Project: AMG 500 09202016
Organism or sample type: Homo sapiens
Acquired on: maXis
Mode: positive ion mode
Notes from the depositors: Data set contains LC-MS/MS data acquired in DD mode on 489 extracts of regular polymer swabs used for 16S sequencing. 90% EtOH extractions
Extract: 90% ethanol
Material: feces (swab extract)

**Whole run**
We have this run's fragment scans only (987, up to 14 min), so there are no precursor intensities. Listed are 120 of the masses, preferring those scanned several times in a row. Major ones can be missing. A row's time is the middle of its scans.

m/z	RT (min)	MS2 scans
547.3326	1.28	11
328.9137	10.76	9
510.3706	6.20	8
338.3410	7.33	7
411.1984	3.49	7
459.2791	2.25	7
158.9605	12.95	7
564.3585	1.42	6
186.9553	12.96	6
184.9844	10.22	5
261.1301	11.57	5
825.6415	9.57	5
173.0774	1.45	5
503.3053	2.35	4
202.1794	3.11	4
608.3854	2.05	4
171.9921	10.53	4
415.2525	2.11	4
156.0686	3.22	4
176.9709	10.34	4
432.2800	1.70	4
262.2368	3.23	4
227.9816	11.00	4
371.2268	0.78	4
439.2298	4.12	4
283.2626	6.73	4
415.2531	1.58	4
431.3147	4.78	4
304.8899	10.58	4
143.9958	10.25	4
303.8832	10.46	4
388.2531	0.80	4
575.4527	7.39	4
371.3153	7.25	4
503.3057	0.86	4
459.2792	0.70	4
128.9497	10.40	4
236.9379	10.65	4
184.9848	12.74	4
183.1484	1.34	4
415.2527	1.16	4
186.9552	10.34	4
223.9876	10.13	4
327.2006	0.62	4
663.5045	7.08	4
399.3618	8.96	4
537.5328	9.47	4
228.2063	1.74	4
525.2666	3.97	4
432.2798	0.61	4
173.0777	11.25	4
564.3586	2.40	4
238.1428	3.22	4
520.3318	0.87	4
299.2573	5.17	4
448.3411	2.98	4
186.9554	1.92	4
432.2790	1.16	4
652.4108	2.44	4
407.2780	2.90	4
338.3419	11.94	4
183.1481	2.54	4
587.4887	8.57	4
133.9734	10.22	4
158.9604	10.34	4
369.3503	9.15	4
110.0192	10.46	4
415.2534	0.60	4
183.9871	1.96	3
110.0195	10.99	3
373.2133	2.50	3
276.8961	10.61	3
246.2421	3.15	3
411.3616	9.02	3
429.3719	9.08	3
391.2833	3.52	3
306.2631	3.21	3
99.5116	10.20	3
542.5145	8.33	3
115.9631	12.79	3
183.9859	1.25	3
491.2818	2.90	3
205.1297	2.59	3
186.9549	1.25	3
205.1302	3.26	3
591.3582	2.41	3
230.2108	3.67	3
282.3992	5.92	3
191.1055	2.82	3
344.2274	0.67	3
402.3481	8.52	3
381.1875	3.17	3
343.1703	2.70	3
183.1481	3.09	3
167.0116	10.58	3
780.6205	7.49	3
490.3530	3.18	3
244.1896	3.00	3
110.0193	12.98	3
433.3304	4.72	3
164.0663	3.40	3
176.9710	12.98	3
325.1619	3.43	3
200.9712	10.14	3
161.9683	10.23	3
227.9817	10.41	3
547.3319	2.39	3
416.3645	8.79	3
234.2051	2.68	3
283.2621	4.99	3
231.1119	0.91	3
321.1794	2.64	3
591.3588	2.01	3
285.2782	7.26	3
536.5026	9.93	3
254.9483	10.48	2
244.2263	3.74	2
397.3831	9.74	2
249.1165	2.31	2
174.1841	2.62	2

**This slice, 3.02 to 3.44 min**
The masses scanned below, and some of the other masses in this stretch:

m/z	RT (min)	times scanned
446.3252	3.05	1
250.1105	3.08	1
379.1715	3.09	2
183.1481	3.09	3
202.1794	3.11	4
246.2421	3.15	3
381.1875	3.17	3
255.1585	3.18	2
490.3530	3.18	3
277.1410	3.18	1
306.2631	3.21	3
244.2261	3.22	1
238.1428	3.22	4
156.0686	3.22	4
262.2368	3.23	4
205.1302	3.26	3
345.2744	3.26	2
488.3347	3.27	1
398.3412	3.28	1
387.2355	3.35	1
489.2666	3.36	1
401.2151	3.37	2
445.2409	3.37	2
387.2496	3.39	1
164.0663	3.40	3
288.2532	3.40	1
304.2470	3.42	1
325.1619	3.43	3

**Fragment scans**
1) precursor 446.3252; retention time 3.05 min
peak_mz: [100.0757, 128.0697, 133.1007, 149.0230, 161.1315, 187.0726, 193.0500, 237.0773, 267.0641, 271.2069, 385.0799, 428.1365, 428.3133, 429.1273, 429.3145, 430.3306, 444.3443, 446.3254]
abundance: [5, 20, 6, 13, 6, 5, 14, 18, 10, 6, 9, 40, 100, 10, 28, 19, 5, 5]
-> The ion is C27H44NO4+. Class: Steroids and steroid derivatives.
Peak assignments:
- 446.3254 = precursor
- 428.3133 = C27H42NO3+ (loss of H2O)
- 187.0726 = C12H11O2+
- 161.1315 = C12H17+
- 149.0230 = C8H5O3+
- 133.1007 = C10H13+
- 128.0697 = C6H10NO2+
- 100.0757 = C5H10NO+

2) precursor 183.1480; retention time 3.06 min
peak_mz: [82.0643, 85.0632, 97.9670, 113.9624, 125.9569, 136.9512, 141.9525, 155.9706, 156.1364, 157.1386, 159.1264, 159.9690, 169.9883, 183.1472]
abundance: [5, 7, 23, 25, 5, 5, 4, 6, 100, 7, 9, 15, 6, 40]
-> C10H19N2O+; most likely C10H18N2O as [M+H]+. No structure assigned.
Peak assignments:
- 183.1472 = precursor
- 156.1364 = C9H18NO+ (loss of HCN)
- 85.0632 = C5H9O+ (loss of C5H10N2)
- 82.0643 = C5H8N+ (loss of C5H11NO)

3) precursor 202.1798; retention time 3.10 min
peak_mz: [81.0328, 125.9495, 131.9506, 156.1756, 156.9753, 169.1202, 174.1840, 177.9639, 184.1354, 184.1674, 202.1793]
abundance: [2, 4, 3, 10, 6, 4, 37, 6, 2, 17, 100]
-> C11H24NO2+; most likely C11H23NO2 as [M+H]+. No structure assigned. A better scan would help confirm this.
Peak assignments:
- 202.1793 = precursor
- 184.1674 = C11H22NO+ (loss of H2O)
- 174.1840 = C10H24NO+ (loss of CO)
- 81.0328 = C5H5O+

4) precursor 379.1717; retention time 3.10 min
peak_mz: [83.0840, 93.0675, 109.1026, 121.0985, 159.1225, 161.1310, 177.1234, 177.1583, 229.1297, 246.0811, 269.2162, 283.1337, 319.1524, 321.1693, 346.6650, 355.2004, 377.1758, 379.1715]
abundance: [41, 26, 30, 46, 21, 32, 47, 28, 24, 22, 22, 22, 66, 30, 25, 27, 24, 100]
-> No confident formula. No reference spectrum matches.

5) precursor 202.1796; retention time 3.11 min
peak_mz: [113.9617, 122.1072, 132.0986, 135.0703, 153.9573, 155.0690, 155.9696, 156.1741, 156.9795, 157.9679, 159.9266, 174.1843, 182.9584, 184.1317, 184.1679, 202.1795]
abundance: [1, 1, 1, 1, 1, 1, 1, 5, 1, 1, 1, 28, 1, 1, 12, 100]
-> C11H24NO2+; most likely C11H23NO2 as [M+H]+. No structure assigned. A better scan would help confirm this.
Peak assignments:
- 202.1795 = precursor
- 184.1679 = C11H22NO+ (loss of H2O)
- 174.1843 = C10H24NO+ (loss of CO)
- 156.1741 = C10H22N+ (loss of CH2O2)

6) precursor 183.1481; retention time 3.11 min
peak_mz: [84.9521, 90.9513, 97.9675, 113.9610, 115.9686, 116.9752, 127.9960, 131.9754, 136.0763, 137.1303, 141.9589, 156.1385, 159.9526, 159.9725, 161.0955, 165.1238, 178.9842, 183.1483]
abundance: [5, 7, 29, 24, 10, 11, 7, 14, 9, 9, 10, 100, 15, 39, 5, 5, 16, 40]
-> The ion is C10H19N2O+. A better scan would help confirm this. Much of the strong signal is not assigned to this ion.

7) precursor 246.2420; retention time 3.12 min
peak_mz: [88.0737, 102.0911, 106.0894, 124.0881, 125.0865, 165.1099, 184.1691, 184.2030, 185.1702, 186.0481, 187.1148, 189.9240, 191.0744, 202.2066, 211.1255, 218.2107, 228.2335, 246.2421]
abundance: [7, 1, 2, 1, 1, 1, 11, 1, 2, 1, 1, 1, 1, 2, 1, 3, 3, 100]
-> The ion is C14H32NO2+. A better scan would help confirm this.

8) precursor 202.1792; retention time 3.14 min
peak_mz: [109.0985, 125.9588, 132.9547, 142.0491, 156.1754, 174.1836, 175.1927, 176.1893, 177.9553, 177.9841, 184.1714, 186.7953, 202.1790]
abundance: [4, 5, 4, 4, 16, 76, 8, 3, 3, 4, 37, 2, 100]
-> C11H24NO2+; most likely C11H23NO2 as [M+H]+. No structure assigned. A better scan would help confirm this.
Peak assignments:
- 202.1790 = precursor
- 174.1836 = C10H24NO+ (loss of CO)

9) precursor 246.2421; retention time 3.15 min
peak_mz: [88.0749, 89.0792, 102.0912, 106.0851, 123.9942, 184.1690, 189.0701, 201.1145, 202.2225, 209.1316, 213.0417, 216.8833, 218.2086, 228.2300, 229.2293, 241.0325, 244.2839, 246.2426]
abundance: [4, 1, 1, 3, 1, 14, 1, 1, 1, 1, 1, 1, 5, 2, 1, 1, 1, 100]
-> The ion is C14H32NO2+. Class: Fatty Acyls.
Peak assignments:
- 246.2426 = precursor
- 228.2300 = C14H30NO+ (loss of H2O)
- 218.2086 = C12H28NO2+ (loss of C2H4)
- 184.1690 = C11H22NO+
- 106.0851 = C4H12NO2+ (loss of C10H20)
- 102.0912 = C5H12NO+ (loss of C9H20O)
- 88.0749 = C4H10NO+ (loss of C10H22O)

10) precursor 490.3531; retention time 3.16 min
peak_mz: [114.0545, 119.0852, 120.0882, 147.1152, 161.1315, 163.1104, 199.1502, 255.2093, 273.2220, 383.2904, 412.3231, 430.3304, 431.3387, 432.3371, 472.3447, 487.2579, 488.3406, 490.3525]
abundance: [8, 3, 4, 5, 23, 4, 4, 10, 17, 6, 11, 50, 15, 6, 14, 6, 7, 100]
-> C29H48NO5+; most likely C29H47NO5 as [M+H]+. No structure assigned. Class: Steroids and steroid derivatives.
Candidates for C29H47NO5 [M+H]+, with the chance of each:
- CC(=O)OC1CC(CO)CNC12OC1CC3C4CCC5CC(O)CCC5(C)C4CCC3(C)C1C2C (in silico): 0.15
- CC(=O)OC1CCC2(C)C(CCC3C2CCC2(C)C3CC3OC4(NCC(CO)CC4O)C(C)C32)C1 (in silico): 0.03
- none of these: 0.82
Peak assignments:
- 490.3525 = precursor
- 431.3387 = C27H45NO3+•
- 430.3304 = C27H44NO3+ (loss of C2H4O2)
- 383.2904 = C26H39O2+ (loss of C3H9NO3)
- 255.2093 = C19H27+
- 163.1104 = C11H15O+
- 161.1315 = C12H17+
- 147.1152 = C11H15+
- 119.0852 = C9H11+
- 114.0545 = C5H8NO2+

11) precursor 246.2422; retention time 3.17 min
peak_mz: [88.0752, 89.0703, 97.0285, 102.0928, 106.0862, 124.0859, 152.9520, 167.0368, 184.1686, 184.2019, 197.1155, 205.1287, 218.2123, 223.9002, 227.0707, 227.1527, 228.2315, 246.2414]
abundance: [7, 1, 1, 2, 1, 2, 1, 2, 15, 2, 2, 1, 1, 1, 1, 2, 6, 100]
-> The ion is C14H32NO2+. A better scan would help confirm this.
Peak assignments:
- 246.2414 = precursor
- 228.2315 = C14H30NO+ (loss of H2O)
- 184.1686 = C11H22NO+
- 106.0862 = C4H12NO2+ (loss of C10H20)
- 88.0752 = C4H10NO+ (loss of C10H22O)

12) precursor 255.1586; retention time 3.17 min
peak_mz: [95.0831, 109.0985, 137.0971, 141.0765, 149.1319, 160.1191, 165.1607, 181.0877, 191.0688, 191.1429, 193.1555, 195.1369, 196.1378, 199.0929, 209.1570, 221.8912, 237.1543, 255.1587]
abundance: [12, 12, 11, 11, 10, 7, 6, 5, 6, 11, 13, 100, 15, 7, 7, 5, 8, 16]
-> C14H23O4+; most likely C14H22O4 as [M+H]+. No structure assigned.
Peak assignments:
- 255.1587 = precursor
- 195.1369 = C12H19O2+ (loss of C2H4O2)
- 191.1429 = C13H19O+ (loss of CH2O2 + H2O)
- 149.1319 = C11H17+ (loss of C3H6O4)

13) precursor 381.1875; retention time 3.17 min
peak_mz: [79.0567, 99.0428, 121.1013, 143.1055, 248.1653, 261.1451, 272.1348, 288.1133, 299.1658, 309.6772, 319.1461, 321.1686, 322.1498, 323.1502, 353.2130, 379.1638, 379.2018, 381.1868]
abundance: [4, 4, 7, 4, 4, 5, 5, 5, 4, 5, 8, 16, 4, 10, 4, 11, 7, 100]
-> Ion formula probably C18H30NaO7+.

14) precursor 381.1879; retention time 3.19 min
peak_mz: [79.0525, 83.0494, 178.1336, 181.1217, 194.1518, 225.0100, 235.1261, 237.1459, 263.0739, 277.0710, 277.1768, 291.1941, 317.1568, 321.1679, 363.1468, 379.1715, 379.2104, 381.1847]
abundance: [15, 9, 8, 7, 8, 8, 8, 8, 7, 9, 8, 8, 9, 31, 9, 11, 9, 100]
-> Ion formula probably C18H30NaO7+. A better scan would help confirm this.

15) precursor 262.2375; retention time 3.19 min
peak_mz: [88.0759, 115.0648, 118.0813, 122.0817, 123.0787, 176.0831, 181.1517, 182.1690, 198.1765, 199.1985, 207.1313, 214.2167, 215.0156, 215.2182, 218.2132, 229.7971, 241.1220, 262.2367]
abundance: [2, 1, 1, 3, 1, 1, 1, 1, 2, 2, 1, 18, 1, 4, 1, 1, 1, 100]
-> Ion formula probably C14H32NO3+. A better scan would help confirm this.

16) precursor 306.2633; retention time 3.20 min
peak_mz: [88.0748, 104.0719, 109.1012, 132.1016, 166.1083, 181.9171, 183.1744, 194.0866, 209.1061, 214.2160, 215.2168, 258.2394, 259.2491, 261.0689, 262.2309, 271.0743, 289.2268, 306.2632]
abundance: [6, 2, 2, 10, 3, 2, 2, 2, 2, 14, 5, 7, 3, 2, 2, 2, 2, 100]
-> Ion formula probably C16H36NO4+.
Peak assignments:
- 306.2632 = precursor
- 258.2394 = C15H32NO2+ (loss of CH4O2)
- 214.2160 = C13H28NO+ (loss of C3H8O3)
- 132.1016 = C6H14NO2+ (loss of C10H22O2)
- 109.1012 = C8H13+
- 88.0748 = C4H10NO+

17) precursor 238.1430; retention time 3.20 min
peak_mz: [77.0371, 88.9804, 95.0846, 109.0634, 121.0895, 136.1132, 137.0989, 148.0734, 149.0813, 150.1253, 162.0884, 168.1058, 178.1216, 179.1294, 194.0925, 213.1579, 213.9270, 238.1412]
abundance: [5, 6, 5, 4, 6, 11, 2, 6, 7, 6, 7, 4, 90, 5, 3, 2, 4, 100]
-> C13H20NO3+; most likely C13H19NO3 as [M+H]+. No structure assigned.
Peak assignments:
- 238.1412 = precursor
- 178.1216 = C11H16NO+ (loss of C2H4O2)
- 148.0734 = C9H10NO+ (loss of C4H10O2)
- 109.0634 = C7H9O+ (loss of C6H11NO2)
- 95.0846 = C7H11+ (loss of C6H9NO3)
- 77.0371 = C6H5+ (loss of C7H15NO3)

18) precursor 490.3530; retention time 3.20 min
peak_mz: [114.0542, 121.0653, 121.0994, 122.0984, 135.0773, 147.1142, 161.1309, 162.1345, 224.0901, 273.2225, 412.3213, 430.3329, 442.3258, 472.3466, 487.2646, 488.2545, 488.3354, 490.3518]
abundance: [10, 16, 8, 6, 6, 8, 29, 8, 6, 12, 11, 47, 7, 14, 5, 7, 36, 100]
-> Ion formula probably C29H48NO5+. A better scan would help confirm this.

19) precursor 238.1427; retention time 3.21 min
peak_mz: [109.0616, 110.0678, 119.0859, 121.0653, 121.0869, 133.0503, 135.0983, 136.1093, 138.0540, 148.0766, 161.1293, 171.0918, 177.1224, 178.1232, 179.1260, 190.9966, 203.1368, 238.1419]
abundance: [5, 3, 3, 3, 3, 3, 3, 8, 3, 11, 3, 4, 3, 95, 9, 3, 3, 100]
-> The ion is C13H20NO3+. A better scan would help confirm this.

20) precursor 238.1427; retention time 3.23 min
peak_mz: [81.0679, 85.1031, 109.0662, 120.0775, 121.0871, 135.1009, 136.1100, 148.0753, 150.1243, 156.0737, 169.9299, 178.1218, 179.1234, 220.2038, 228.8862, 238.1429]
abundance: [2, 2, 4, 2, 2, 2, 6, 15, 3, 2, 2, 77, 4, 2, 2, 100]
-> C13H20NO3+; most likely C13H19NO3 as [M+H]+. No structure assigned. A better scan would help confirm this.
Peak assignments:
- 238.1429 = precursor
- 178.1218 = C11H16NO+ (loss of C2H4O2)
- 148.0753 = C9H10NO+ (loss of C4H10O2)
- 136.1100 = C9H14N+ (loss of C4H6O3)

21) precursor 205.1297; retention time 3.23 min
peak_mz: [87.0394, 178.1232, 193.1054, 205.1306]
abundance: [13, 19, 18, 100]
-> Ion formula probably C10H18N2NaO+. A better scan would help confirm this.

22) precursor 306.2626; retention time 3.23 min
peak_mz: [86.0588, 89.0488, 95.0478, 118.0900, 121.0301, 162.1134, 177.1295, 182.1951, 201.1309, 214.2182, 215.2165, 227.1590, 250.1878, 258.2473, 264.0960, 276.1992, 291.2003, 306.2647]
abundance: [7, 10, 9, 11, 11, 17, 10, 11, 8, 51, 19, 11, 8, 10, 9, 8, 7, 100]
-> No confident formula. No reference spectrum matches.

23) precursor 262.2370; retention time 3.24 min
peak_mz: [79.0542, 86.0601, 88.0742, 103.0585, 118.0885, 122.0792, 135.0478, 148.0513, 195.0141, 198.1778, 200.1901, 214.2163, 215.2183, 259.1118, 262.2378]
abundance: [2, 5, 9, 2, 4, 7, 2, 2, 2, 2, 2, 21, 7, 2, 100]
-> Ion formula probably C14H32NO3+. A better scan would help confirm this.
Peak assignments:
- 262.2378 = precursor
- 214.2163 = C13H28NO+ (loss of CH4O2)
- 122.0792 = C4H12NO3+ (loss of C10H20)
- 88.0742 = C4H10NO+ (loss of C10H22O2)
- 86.0601 = C4H8NO+
- 79.0542 = C6H7+

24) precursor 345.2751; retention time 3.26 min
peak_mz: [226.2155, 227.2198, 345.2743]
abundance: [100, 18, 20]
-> [M+H]+ of C18H36N2O4; a weak lead is CCCCCCCCCCCC(=O)NCCN(CCO)CC(=O)O or something close to it. Class: Carboxylic acids and derivatives.
Peak assignments:
- 345.2743 = precursor
- 226.2155 = C14H28NO+ (loss of C4H9NO3)

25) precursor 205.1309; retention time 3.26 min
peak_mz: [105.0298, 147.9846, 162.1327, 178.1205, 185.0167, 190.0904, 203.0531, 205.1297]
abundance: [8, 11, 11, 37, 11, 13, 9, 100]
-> Ion formula probably C10H18N2NaO+. A better scan would help confirm this.

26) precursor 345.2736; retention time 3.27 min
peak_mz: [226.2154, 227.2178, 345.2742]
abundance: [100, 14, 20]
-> [M+H]+ of C18H36N2O4; probably CCCCCCCCCCCC(=O)NCCN(CCO)CC(=O)O or a near isomer. Class: Carboxylic acids and derivatives.
Peak assignments:
- 345.2742 = precursor
- 226.2154 = C14H28NO+ (loss of C4H9NO3)

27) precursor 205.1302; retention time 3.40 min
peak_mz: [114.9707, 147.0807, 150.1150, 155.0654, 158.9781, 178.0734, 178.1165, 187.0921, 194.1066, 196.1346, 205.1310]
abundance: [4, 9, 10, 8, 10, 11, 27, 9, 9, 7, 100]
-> The ion is C10H18N2NaO+. This ion alone may not settle the call.

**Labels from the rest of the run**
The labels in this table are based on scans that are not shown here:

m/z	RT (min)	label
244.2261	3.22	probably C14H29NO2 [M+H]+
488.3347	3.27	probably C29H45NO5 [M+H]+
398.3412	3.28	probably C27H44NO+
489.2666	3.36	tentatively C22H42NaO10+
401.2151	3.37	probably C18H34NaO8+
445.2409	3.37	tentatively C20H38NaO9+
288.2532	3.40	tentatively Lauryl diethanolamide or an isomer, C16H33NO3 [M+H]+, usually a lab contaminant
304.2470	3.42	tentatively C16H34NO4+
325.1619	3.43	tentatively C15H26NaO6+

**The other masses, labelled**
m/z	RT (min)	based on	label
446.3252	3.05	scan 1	C27H44NO4+
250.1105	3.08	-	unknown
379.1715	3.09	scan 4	unknown
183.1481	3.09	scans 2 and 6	probably C10H18N2O [M+H]+
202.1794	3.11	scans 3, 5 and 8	probably C11H23NO2 [M+H]+
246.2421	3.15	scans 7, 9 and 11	probably C14H32NO2+
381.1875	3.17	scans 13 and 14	tentatively C18H30NaO7+
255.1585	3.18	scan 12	probably C14H22O4 [M+H]+
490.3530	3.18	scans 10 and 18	probably C29H47NO5 [M+H]+
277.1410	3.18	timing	probably [M+Na]+ of the molecule that gives 255.1585 (C14H22O4)
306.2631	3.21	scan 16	tentatively C16H36NO4+
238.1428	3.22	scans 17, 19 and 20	probably C13H19NO3 [M+H]+
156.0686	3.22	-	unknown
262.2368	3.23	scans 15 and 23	tentatively C14H32NO3+
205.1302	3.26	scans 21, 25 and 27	tentatively C10H18N2NaO+
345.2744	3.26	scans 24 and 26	likely CCCCCCCCCCCC(=O)NCCN(CCO)CC(=O)O or an isomer, C18H36N2O4 [M+H]+, usually a lab contaminant
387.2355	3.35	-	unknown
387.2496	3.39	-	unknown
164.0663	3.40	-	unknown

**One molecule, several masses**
- At 3.18 min, 2 masses probably come from one molecule, C14H22O4: 255.1585 [M+H]+ and 277.1410 [M+Na]+.